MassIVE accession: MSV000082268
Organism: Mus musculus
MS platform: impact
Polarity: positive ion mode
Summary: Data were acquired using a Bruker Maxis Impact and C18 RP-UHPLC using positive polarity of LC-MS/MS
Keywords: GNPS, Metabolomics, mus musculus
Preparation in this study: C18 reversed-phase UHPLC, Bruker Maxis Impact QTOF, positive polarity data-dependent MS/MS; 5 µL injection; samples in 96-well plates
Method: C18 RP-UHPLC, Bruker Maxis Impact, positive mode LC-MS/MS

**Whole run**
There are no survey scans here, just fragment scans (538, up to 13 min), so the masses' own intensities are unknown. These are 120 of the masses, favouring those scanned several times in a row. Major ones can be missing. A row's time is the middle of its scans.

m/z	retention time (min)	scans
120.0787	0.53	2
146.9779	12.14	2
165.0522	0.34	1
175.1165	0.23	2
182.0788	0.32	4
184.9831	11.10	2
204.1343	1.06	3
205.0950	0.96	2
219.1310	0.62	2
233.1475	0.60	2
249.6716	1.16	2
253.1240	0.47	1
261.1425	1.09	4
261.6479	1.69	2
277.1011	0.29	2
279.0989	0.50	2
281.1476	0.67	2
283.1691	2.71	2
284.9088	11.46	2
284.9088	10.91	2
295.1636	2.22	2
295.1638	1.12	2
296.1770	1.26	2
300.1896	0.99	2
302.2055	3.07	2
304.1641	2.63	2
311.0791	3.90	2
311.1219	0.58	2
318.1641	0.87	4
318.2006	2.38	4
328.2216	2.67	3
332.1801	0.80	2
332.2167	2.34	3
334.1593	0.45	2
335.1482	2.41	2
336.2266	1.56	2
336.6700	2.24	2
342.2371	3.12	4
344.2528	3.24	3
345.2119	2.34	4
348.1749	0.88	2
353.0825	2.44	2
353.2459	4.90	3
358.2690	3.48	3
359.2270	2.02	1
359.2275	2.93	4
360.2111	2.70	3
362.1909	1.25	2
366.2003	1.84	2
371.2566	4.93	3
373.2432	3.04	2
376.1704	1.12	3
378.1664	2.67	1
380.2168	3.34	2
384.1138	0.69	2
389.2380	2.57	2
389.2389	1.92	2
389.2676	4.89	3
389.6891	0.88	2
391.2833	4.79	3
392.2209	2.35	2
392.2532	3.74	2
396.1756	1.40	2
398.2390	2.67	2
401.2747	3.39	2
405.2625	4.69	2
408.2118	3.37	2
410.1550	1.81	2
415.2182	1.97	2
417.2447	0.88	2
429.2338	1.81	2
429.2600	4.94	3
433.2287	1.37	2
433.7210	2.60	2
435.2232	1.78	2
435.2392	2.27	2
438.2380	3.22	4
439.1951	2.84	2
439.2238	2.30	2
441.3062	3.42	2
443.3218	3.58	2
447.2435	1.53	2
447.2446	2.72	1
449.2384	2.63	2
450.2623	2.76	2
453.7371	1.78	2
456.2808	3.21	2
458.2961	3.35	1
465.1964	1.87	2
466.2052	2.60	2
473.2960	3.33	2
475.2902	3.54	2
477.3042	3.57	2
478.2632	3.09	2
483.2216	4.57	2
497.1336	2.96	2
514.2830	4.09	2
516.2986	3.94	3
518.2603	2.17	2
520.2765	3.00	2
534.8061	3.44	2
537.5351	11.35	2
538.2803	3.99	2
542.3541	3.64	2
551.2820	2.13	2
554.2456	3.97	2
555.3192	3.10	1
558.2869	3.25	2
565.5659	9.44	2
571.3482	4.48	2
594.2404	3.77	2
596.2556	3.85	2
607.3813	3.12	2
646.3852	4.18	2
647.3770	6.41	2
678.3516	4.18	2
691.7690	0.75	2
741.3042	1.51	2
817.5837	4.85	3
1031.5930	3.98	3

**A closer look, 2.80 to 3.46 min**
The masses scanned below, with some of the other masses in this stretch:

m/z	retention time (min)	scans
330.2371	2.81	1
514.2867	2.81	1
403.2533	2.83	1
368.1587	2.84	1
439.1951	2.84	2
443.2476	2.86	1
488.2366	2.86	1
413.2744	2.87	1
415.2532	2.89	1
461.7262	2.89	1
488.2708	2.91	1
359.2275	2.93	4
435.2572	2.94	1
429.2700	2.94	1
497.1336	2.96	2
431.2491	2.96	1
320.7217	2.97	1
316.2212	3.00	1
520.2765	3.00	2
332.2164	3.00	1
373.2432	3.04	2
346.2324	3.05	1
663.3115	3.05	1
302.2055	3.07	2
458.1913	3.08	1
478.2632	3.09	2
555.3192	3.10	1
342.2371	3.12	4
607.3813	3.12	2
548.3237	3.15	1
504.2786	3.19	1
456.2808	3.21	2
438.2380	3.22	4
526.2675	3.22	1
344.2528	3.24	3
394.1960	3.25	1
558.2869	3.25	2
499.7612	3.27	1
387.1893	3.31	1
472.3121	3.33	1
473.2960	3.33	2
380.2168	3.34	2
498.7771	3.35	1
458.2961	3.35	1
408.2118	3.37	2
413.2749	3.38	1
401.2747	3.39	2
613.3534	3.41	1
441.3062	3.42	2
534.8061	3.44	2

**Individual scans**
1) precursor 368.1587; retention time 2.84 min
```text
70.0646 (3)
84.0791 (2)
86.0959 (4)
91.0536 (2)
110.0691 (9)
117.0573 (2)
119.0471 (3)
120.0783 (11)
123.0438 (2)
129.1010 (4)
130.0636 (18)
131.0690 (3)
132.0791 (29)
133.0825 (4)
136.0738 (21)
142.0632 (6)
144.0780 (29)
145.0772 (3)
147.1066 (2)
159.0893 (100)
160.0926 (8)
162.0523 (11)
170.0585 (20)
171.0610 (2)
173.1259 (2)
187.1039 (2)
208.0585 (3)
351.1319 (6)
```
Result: Tentatively Tryptophyltyrosine, NC(Cc1c[nH]c2ccccc12)C(=O)NC(Cc1ccc(O)cc1)C(=O)O or a related isomer (C20H21N3O4, [M+H]+). Estimated probability 0.69. Class: Carboxylic acids and derivatives.
Annotated peaks: 351.1319 C20H19N2O4+ (NH3 lost) | 170.0585 C11H8NO+ | 162.0523 C9H8NO2+ | 159.0893 C10H11N2+ | 144.0780 C10H10N+ | 142.0632 C10H8N+ | 132.0791 C9H10N+ | 130.0636 C9H8N+ | 110.0691 C5H8N3+

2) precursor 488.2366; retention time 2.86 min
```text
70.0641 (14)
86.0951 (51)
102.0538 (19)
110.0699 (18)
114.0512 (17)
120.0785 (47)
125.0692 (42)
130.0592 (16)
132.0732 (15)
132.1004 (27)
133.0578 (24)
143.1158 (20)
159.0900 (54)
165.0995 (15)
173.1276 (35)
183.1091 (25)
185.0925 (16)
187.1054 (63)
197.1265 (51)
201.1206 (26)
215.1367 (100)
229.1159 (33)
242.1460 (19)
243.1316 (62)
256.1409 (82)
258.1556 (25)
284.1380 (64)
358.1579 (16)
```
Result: Small ions: 102.0538 C4H8NO2+, 86.0951 C5H12N+, 70.0641 C4H8N+. Commonly read as 86.0951 (leucine or isoleucine immonium), though other structures fit.

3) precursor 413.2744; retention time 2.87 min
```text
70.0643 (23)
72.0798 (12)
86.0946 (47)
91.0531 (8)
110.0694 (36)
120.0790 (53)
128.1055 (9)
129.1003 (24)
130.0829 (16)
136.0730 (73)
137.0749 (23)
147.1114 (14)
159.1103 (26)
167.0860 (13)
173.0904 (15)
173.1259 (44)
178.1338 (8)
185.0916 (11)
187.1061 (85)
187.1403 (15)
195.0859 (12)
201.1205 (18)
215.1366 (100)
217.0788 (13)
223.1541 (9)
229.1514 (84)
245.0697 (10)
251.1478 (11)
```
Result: Best ion formula, uncertain: C20H37N4O5+. Estimated probability 0.52.
Annotated peaks: 251.1478 C12H19N4O2+ | 229.1514 C11H21N2O3+ | 217.0788 C8H13N2O5+ | 215.1366 C10H19N2O3+ | 201.1205 C9H17N2O3+ | 195.0859 C8H11N4O2+ | 187.1061 C8H15N2O3+ | 185.0916 C8H13N2O3+ | 173.1259 C8H17N2O2+ | 173.0904 C7H13N2O3+ | 159.1103 C7H15N2O2+ | 147.1114 C6H15N2O2+ | 129.1003 C6H13N2O+ | 128.1055 C7H14NO+ | 110.0694 C5H8N3+ | 91.0531 C7H7+ | 86.0946 C5H12N+ | 72.0798 C4H10N+ | 70.0643 C4H8N+

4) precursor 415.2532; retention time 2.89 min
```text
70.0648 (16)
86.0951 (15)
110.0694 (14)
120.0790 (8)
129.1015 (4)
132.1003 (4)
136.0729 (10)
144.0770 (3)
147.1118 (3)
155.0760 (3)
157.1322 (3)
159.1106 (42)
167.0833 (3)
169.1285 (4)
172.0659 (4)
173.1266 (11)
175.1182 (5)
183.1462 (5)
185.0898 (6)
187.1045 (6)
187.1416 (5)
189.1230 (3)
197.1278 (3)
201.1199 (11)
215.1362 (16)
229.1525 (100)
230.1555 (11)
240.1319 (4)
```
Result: Tentatively CCC(C)C(NC(=O)C1CCCN1C(=O)C(NC(=O)C(N)CO)C(C)C)C(=O)O or a related isomer (C19H34N4O6, [M+H]+). Estimated probability 0.51.
Annotated peaks: 229.1525 C11H21N2O3+ | 215.1362 C10H19N2O3+ | 201.1199 C9H17N2O3+ | 187.1416 C9H19N2O2+ | 187.1045 C8H15N2O3+ | 185.0898 C8H13N2O3+ | 183.1462 C10H19N2O+ | 173.1266 C8H17N2O2+ | 159.1106 C7H15N2O2+ | 129.1015 C6H13N2O+ | 110.0694 C5H8N3+ | 86.0951 C5H12N+ | 70.0648 C4H8N+
Chance of each structure for C19H34N4O6 [M+H]+: 26% CCC(C)C(NC(=O)C1CCCN1C(=O)C(NC(=O)C(N)CO)C(C)C)C(=O)O | 6% CC(C)CC(NC(=O)C1CCCN1C(=O)C(NC(=O)C(N)CO)C(C)C)C(=O)O (in silico) | 68% not listed

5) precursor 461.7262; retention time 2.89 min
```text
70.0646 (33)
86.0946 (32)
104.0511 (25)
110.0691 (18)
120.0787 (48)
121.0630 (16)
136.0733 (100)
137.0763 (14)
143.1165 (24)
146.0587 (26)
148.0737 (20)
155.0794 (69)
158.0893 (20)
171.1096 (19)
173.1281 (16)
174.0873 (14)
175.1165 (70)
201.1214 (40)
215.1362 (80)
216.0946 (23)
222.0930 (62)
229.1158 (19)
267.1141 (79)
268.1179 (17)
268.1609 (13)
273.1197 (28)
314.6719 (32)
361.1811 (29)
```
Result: Small ions: 86.0946 C5H12N+, 70.0646 C4H8N+. Commonly read as 86.0946 (leucine or isoleucine immonium), 70.0646 (proline immonium), though other structures fit.

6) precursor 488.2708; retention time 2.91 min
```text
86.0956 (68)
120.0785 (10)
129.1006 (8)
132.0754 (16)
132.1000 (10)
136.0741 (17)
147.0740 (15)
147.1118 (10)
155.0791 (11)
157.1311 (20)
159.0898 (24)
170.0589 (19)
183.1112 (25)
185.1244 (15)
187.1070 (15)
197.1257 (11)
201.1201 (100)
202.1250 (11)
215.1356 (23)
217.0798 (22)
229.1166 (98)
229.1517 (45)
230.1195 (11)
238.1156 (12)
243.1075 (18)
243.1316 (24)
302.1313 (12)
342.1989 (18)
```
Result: Best ion formula, uncertain: C21H38N5O8+. Estimated probability 0.69.
Annotated peaks: 342.1989 C16H28N3O5+ | 302.1313 C12H20N3O6+ | 243.1316 C11H19N2O4+ | 238.1156 C11H16N3O3+ | 229.1517 C11H21N2O3+ | 229.1166 C10H17N2O4+ | 217.0798 C8H13N2O5+ | 215.1356 C10H19N2O3+ | 201.1201 C9H17N2O3+ | 197.1257 C10H17N2O2+ | 187.1070 C8H15N2O3+ | 183.1112 C9H15N2O2+ | 170.0589 C11H8NO+ | 159.0898 C10H11N2+ | 157.1311 C8H17N2O+ | 155.0791 C7H11N2O2+ | 147.1118 C6H15N2O2+ | 147.0740 C5H11N2O3+ | 132.1000 C6H14NO2+ | 132.0754 C4H10N3O2+ | 129.1006 C6H13N2O+ | 86.0956 C5H12N+

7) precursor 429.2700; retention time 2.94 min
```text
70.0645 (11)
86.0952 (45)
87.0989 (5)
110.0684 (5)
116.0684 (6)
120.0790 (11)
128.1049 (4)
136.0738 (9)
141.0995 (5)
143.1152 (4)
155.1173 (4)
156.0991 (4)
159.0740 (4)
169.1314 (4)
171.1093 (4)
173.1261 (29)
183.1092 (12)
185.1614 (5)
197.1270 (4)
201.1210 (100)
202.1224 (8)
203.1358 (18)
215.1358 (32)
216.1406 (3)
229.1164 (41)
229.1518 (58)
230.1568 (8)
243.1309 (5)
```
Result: Best ion formula, uncertain: C20H37N4O6+. Estimated probability 0.90.
Annotated peaks: 243.1309 C11H19N2O4+ | 229.1518 C11H21N2O3+ | 229.1164 C10H17N2O4+ | 215.1358 C10H19N2O3+ | 203.1358 C9H19N2O3+ | 201.1210 C9H17N2O3+ | 197.1270 C10H17N2O2+ | 185.1614 C10H21N2O+ | 183.1092 C9H15N2O2+ | 173.1261 C8H17N2O2+ | 155.1173 C8H15N2O+ | 143.1152 C7H15N2O+ | 141.0995 C7H13N2O+ | 128.1049 C7H14NO+ | 116.0684 C5H10NO2+ | 86.0952 C5H12N+ | 70.0645 C4H8N+

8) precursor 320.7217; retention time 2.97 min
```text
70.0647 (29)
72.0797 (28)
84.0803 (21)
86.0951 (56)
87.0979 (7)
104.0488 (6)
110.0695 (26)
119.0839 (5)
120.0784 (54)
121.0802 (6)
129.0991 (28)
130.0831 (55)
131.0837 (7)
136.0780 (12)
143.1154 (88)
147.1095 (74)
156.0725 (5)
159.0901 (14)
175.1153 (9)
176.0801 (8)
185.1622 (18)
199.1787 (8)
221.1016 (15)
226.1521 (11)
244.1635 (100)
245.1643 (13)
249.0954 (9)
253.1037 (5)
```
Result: Small ions: 104.0488 C7H6N+, 86.0951 C5H12N+, 84.0803 C5H10N+, 72.0797 C4H10N+, 70.0647 C4H8N+. Commonly read as 86.0951 (leucine or isoleucine immonium), 84.0803 (lysine or pipecolate immonium), 70.0647 (proline immonium), though other structures fit.

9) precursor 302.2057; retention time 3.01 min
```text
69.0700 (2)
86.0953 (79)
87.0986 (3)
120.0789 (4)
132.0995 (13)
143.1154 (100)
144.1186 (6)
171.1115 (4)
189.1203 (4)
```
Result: Likely formula C14H27N3O4 ([M+H]+, ion C14H28N3O4+). Estimated probability 0.99.
Annotated peaks: 171.1115 C8H15N2O2+ | 143.1154 C7H15N2O+ | 132.0995 C6H14NO2+ | 86.0953 C5H12N+
Chance of each structure for C14H27N3O4 [M+H]+: 17% Gly-Ile-Ile, CCC(C)C(NC(=O)C(NC(=O)CN)C(C)CC)C(=O)O | 5% Gly-Leu-Ile, CCC(C)C(NC(=O)C(CC(C)C)NC(=O)CN)C(=O)O | 4% Gly-Ile-Leu, CCC(C)C(NC(=O)CN)C(=O)NC(CC(C)C)C(=O)O | 74% not listed

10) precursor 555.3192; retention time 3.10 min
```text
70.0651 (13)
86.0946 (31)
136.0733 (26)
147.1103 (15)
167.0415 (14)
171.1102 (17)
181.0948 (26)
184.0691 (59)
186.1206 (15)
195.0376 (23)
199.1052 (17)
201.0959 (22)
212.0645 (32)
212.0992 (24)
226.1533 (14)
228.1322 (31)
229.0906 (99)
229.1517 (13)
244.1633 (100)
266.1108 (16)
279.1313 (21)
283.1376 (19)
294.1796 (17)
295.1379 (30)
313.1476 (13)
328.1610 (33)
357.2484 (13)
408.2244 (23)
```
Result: Small ions: 147.1103 C6H15N2O2+, 86.0946 C5H12N+, 70.0651 C4H8N+. Commonly read as 86.0946 (leucine or isoleucine immonium), though other structures fit.

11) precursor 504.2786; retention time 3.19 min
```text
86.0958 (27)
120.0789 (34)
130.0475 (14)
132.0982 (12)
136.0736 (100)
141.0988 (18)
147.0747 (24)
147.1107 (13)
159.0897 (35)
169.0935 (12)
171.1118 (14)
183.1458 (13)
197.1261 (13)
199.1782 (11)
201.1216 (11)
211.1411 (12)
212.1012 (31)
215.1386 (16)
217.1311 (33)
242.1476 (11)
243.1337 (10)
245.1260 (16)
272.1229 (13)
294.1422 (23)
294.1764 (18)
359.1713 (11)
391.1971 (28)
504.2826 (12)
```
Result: Likely formula C25H37N5O6 ([M+H]+, ion C25H38N5O6+). This scan alone may not settle the call. Estimated probability 0.89.
Annotated peaks: 391.1971 C24H27N2O3+ | 359.1713 C23H23N2O2+ | 294.1422 C14H20N3O4+ | 245.1260 C14H17N2O2+ | 242.1476 C11H20N3O3+ | 217.1311 C13H17N2O+ | 212.1012 C9H14N3O3+ | 211.1411 C11H19N2O2+ | 201.1216 C9H17N2O3+ | 199.1782 C11H23N2O+ | 197.1261 C10H17N2O2+ | 171.1118 C8H15N2O2+ | 159.0897 C10H11N2+ | 147.1107 C6H15N2O2+ | 147.0747 C5H11N2O3+ | 130.0475 C5H8NO3+ | 86.0958 C5H12N+

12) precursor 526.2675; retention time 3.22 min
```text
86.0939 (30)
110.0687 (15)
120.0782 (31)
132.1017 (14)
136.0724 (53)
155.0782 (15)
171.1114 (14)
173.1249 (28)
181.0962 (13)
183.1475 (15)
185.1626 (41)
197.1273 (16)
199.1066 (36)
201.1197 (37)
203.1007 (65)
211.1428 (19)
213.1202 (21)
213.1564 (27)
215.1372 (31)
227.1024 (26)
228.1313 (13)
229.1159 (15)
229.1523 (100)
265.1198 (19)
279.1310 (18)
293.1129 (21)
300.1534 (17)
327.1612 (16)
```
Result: Small ions: 132.1017 C6H14NO2+.

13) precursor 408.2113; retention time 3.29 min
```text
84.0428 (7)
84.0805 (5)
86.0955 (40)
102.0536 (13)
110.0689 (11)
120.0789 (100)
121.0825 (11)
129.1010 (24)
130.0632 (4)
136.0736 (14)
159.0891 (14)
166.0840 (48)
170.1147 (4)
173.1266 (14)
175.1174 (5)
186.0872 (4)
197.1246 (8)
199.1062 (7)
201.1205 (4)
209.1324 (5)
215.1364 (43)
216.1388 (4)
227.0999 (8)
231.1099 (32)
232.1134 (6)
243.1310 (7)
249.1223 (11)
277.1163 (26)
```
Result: Likely formula C20H29N3O6 ([M+H]+, ion C20H30N3O6+). Estimated probability 0.97.
Annotated peaks: 277.1163 C14H17N2O4+ | 249.1223 C13H17N2O3+ | 243.1310 C11H19N2O4+ | 231.1099 C13H15N2O2+ | 227.0999 C10H15N2O4+ | 215.1364 C10H19N2O3+ | 199.1062 C9H15N2O3+ | 197.1246 C10H17N2O2+ | 173.1266 C8H17N2O2+ | 170.1147 C9H16NO2+ | 166.0840 C9H12NO2+ | 159.0891 C10H11N2+ | 130.0632 C9H8N+ | 129.1010 C6H13N2O+ | 110.0689 C5H8N3+ | 102.0536 C4H8NO2+ | 86.0955 C5H12N+ | 84.0805 C5H10N+ | 84.0428 C4H6NO+
Chance of each structure for C20H29N3O6 [M+H]+: 17% Ile-Glu-Phe, CCC(C)C(N)C(=O)NC(CCC(=O)O)C(=O)NC(Cc1ccccc1)C(=O)O | 13% Leu-Glu-Phe, CC(C)CC(N)C(=O)NC(CCC(=O)O)C(=O)NC(Cc1ccccc1)C(=O)O | 70% not listed

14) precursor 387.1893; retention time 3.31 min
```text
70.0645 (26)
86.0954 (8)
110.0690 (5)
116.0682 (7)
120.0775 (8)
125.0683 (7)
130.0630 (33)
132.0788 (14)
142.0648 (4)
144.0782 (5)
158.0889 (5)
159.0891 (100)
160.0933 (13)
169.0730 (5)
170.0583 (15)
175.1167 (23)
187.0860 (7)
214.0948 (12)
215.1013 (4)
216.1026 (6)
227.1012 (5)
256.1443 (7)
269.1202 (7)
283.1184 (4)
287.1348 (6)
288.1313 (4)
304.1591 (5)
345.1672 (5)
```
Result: Small ions: 116.0682 C5H10NO2+, 86.0954 C5H12N+, 70.0645 C4H8N+. Commonly read as 70.0645 (proline immonium), though other structures fit.

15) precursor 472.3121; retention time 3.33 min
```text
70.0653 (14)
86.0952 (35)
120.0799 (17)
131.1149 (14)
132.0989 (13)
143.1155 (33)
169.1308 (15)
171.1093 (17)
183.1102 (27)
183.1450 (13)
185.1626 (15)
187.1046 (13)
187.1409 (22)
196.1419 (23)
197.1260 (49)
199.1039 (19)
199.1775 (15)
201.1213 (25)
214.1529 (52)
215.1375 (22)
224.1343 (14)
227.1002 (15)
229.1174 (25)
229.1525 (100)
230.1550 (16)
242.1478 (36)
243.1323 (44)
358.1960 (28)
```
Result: Small ions: 86.0952 C5H12N+, 70.0653 C4H8N+. Commonly read as 86.0952 (leucine or isoleucine immonium), though other structures fit.

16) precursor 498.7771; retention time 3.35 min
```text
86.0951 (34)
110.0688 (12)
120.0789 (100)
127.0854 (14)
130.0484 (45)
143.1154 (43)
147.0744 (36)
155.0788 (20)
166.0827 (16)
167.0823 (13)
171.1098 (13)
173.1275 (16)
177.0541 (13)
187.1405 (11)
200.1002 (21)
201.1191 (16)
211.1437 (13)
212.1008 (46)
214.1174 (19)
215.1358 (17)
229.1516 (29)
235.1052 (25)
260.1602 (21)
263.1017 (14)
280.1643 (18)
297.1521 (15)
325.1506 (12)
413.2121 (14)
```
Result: Small ions: 130.0484 C5H8NO3+, 86.0951 C5H12N+. Commonly read as 86.0951 (leucine or isoleucine immonium), though other structures fit.

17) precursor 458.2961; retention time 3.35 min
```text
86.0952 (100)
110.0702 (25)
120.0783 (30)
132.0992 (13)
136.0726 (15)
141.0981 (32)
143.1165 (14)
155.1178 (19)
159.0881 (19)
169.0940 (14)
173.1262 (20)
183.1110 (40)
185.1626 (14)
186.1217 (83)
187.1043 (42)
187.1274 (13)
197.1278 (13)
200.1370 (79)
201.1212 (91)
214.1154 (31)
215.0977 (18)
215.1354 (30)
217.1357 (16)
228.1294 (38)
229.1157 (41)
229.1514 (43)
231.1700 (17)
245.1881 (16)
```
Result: Likely formula C21H39N5O6 ([M+H]+, ion C21H40N5O6+). Estimated probability 0.84.
Annotated peaks: 245.1881 C17H25O+ | 229.1514 C11H21N2O3+ | 229.1157 C10H17N2O4+ | 228.1294 C5H18N5O5+ | 215.0977 C4H15N4O6+ | 214.1154 C9H16N3O3+ | 201.1212 C9H17N2O3+ | 200.1370 C9H18N3O2+ | 197.1278 C10H17N2O2+ | 186.1217 C8H16N3O2+ | 185.1626 C10H21N2O+ | 183.1110 C9H15N2O2+ | 173.1262 C8H17N2O2+ | 143.1165 C7H15N2O+ | 110.0702 C5H8N3+ | 86.0952 C5H12N+

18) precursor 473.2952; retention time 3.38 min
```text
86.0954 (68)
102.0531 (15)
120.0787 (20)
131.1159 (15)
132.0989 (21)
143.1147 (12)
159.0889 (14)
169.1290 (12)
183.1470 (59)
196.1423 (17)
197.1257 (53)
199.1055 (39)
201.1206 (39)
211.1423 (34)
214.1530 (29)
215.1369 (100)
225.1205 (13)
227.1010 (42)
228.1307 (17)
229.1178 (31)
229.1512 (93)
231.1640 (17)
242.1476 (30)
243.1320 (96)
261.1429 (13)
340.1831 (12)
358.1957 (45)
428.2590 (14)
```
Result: Likely formula C22H40N4O7 ([M+H]+, ion C22H41N4O7+). Estimated probability 0.89.
Annotated peaks: 340.1831 C16H26N3O5+ | 261.1429 C11H21N2O5+ | 243.1320 C11H19N2O4+ | 242.1476 C11H20N3O3+ | 229.1512 C11H21N2O3+ | 228.1307 C10H18N3O3+ | 227.1010 C10H15N2O4+ | 225.1205 C11H17N2O3+ | 215.1369 C10H19N2O3+ | 214.1530 C10H20N3O2+ | 211.1423 C11H19N2O2+ | 201.1206 C9H17N2O3+ | 199.1055 C9H15N2O3+ | 197.1257 C10H17N2O2+ | 196.1423 C10H18N3O+ | 183.1470 C10H19N2O+ | 159.0889 C10H11N2+ | 131.1159 C6H15N2O+ | 102.0531 C4H8NO2+ | 86.0954 C5H12N+

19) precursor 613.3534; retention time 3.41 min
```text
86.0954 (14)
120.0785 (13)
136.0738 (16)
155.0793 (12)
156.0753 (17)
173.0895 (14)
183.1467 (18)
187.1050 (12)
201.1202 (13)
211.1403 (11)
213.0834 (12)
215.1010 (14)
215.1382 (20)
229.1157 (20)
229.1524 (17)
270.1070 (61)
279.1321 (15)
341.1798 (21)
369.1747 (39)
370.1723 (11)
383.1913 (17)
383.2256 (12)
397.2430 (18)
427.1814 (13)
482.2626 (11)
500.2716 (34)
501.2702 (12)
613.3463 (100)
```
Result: Best ion formula, uncertain: C28H49N6O9+. Estimated probability 0.66.
Annotated peaks: 613.3463 C28H49N6O9+ precursor | 500.2716 C27H38N3O6+ | 482.2626 C27H36N3O5+ | 427.1814 C18H27N4O8+ | 397.2430 C19H33N4O5+ | 383.1913 C17H27N4O6+ | 369.1747 C16H25N4O6+ | 229.1524 C11H21N2O3+ | 215.1382 C10H19N2O3+ | 201.1202 C9H17N2O3+ | 187.1050 C8H15N2O3+ | 183.1467 C10H19N2O+ | 173.0895 C7H13N2O3+ | 156.0753 C6H10N3O2+ | 155.0793 C7H11N2O2+ | 86.0954 C5H12N+

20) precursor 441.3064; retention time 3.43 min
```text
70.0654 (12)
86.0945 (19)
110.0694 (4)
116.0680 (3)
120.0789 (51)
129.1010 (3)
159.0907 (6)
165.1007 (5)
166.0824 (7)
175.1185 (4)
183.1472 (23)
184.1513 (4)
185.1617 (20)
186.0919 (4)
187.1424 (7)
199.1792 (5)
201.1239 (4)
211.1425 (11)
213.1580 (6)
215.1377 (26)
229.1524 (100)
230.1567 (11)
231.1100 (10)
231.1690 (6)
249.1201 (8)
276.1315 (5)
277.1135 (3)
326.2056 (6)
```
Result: Likely formula C22H40N4O5 ([M+H]+, ion C22H41N4O5+). Estimated probability 0.96.
Annotated peaks: 231.1690 C11H23N2O3+ | 231.1100 C13H15N2O2+ | 229.1524 C11H21N2O3+ | 215.1377 C10H19N2O3+ | 213.1580 C11H21N2O2+ | 211.1425 C11H19N2O2+ | 199.1792 C11H23N2O+ | 187.1424 C9H19N2O2+ | 185.1617 C10H21N2O+ | 183.1472 C10H19N2O+ | 165.1007 C9H13N2O+ | 159.0907 C10H11N2+ | 110.0694 C5H8N3+ | 86.0945 C5H12N+ | 70.0654 C4H8N+

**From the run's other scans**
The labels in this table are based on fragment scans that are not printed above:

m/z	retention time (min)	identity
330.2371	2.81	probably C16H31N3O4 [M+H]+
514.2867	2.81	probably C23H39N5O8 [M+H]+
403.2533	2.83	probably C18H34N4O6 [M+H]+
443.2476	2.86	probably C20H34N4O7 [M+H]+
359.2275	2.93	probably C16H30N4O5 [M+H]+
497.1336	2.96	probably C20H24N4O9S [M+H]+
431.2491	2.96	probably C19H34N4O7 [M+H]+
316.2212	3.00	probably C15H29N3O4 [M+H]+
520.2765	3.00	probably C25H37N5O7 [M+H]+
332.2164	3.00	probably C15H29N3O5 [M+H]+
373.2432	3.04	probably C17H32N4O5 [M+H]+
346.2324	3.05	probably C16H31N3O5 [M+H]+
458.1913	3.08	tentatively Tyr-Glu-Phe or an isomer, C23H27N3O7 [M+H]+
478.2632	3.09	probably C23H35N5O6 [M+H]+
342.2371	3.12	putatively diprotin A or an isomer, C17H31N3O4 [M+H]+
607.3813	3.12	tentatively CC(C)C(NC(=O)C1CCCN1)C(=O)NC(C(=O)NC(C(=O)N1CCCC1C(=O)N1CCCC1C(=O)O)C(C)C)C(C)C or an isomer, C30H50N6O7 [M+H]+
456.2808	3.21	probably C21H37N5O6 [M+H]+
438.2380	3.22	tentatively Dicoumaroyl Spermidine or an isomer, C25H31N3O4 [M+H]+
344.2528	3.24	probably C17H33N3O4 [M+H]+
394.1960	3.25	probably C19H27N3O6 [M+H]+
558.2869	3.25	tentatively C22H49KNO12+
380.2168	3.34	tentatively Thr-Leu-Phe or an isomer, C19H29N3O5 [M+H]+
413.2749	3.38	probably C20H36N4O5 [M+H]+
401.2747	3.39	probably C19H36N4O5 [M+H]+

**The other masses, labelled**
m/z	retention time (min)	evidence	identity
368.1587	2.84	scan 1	tentatively Tryptophyltyrosine or an isomer, C20H21N3O4 [M+H]+
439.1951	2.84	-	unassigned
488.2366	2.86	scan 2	unassigned
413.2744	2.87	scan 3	tentatively C20H37N4O5+
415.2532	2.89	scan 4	tentatively CCC(C)C(NC(=O)C1CCCN1C(=O)C(NC(=O)C(N)CO)C(C)C)C(=O)O or an isomer, C19H34N4O6 [M+H]+
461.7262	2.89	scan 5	unassigned
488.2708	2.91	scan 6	tentatively C21H38N5O8+
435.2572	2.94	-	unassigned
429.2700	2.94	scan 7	tentatively C20H37N4O6+
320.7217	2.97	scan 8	unassigned
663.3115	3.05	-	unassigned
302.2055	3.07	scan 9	probably C14H27N3O4 [M+H]+
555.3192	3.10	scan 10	unassigned
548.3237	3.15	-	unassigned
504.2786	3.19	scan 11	probably C25H37N5O6 [M+H]+
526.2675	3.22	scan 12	unassigned
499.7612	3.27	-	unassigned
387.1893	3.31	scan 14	unassigned
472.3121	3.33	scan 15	unassigned
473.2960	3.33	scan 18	probably C22H40N4O7 [M+H]+
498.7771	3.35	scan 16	unassigned
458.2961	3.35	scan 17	probably C21H39N5O6 [M+H]+
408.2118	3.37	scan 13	probably C20H29N3O6 [M+H]+
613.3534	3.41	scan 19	tentatively C28H49N6O9+
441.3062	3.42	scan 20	probably C22H40N4O5 [M+H]+
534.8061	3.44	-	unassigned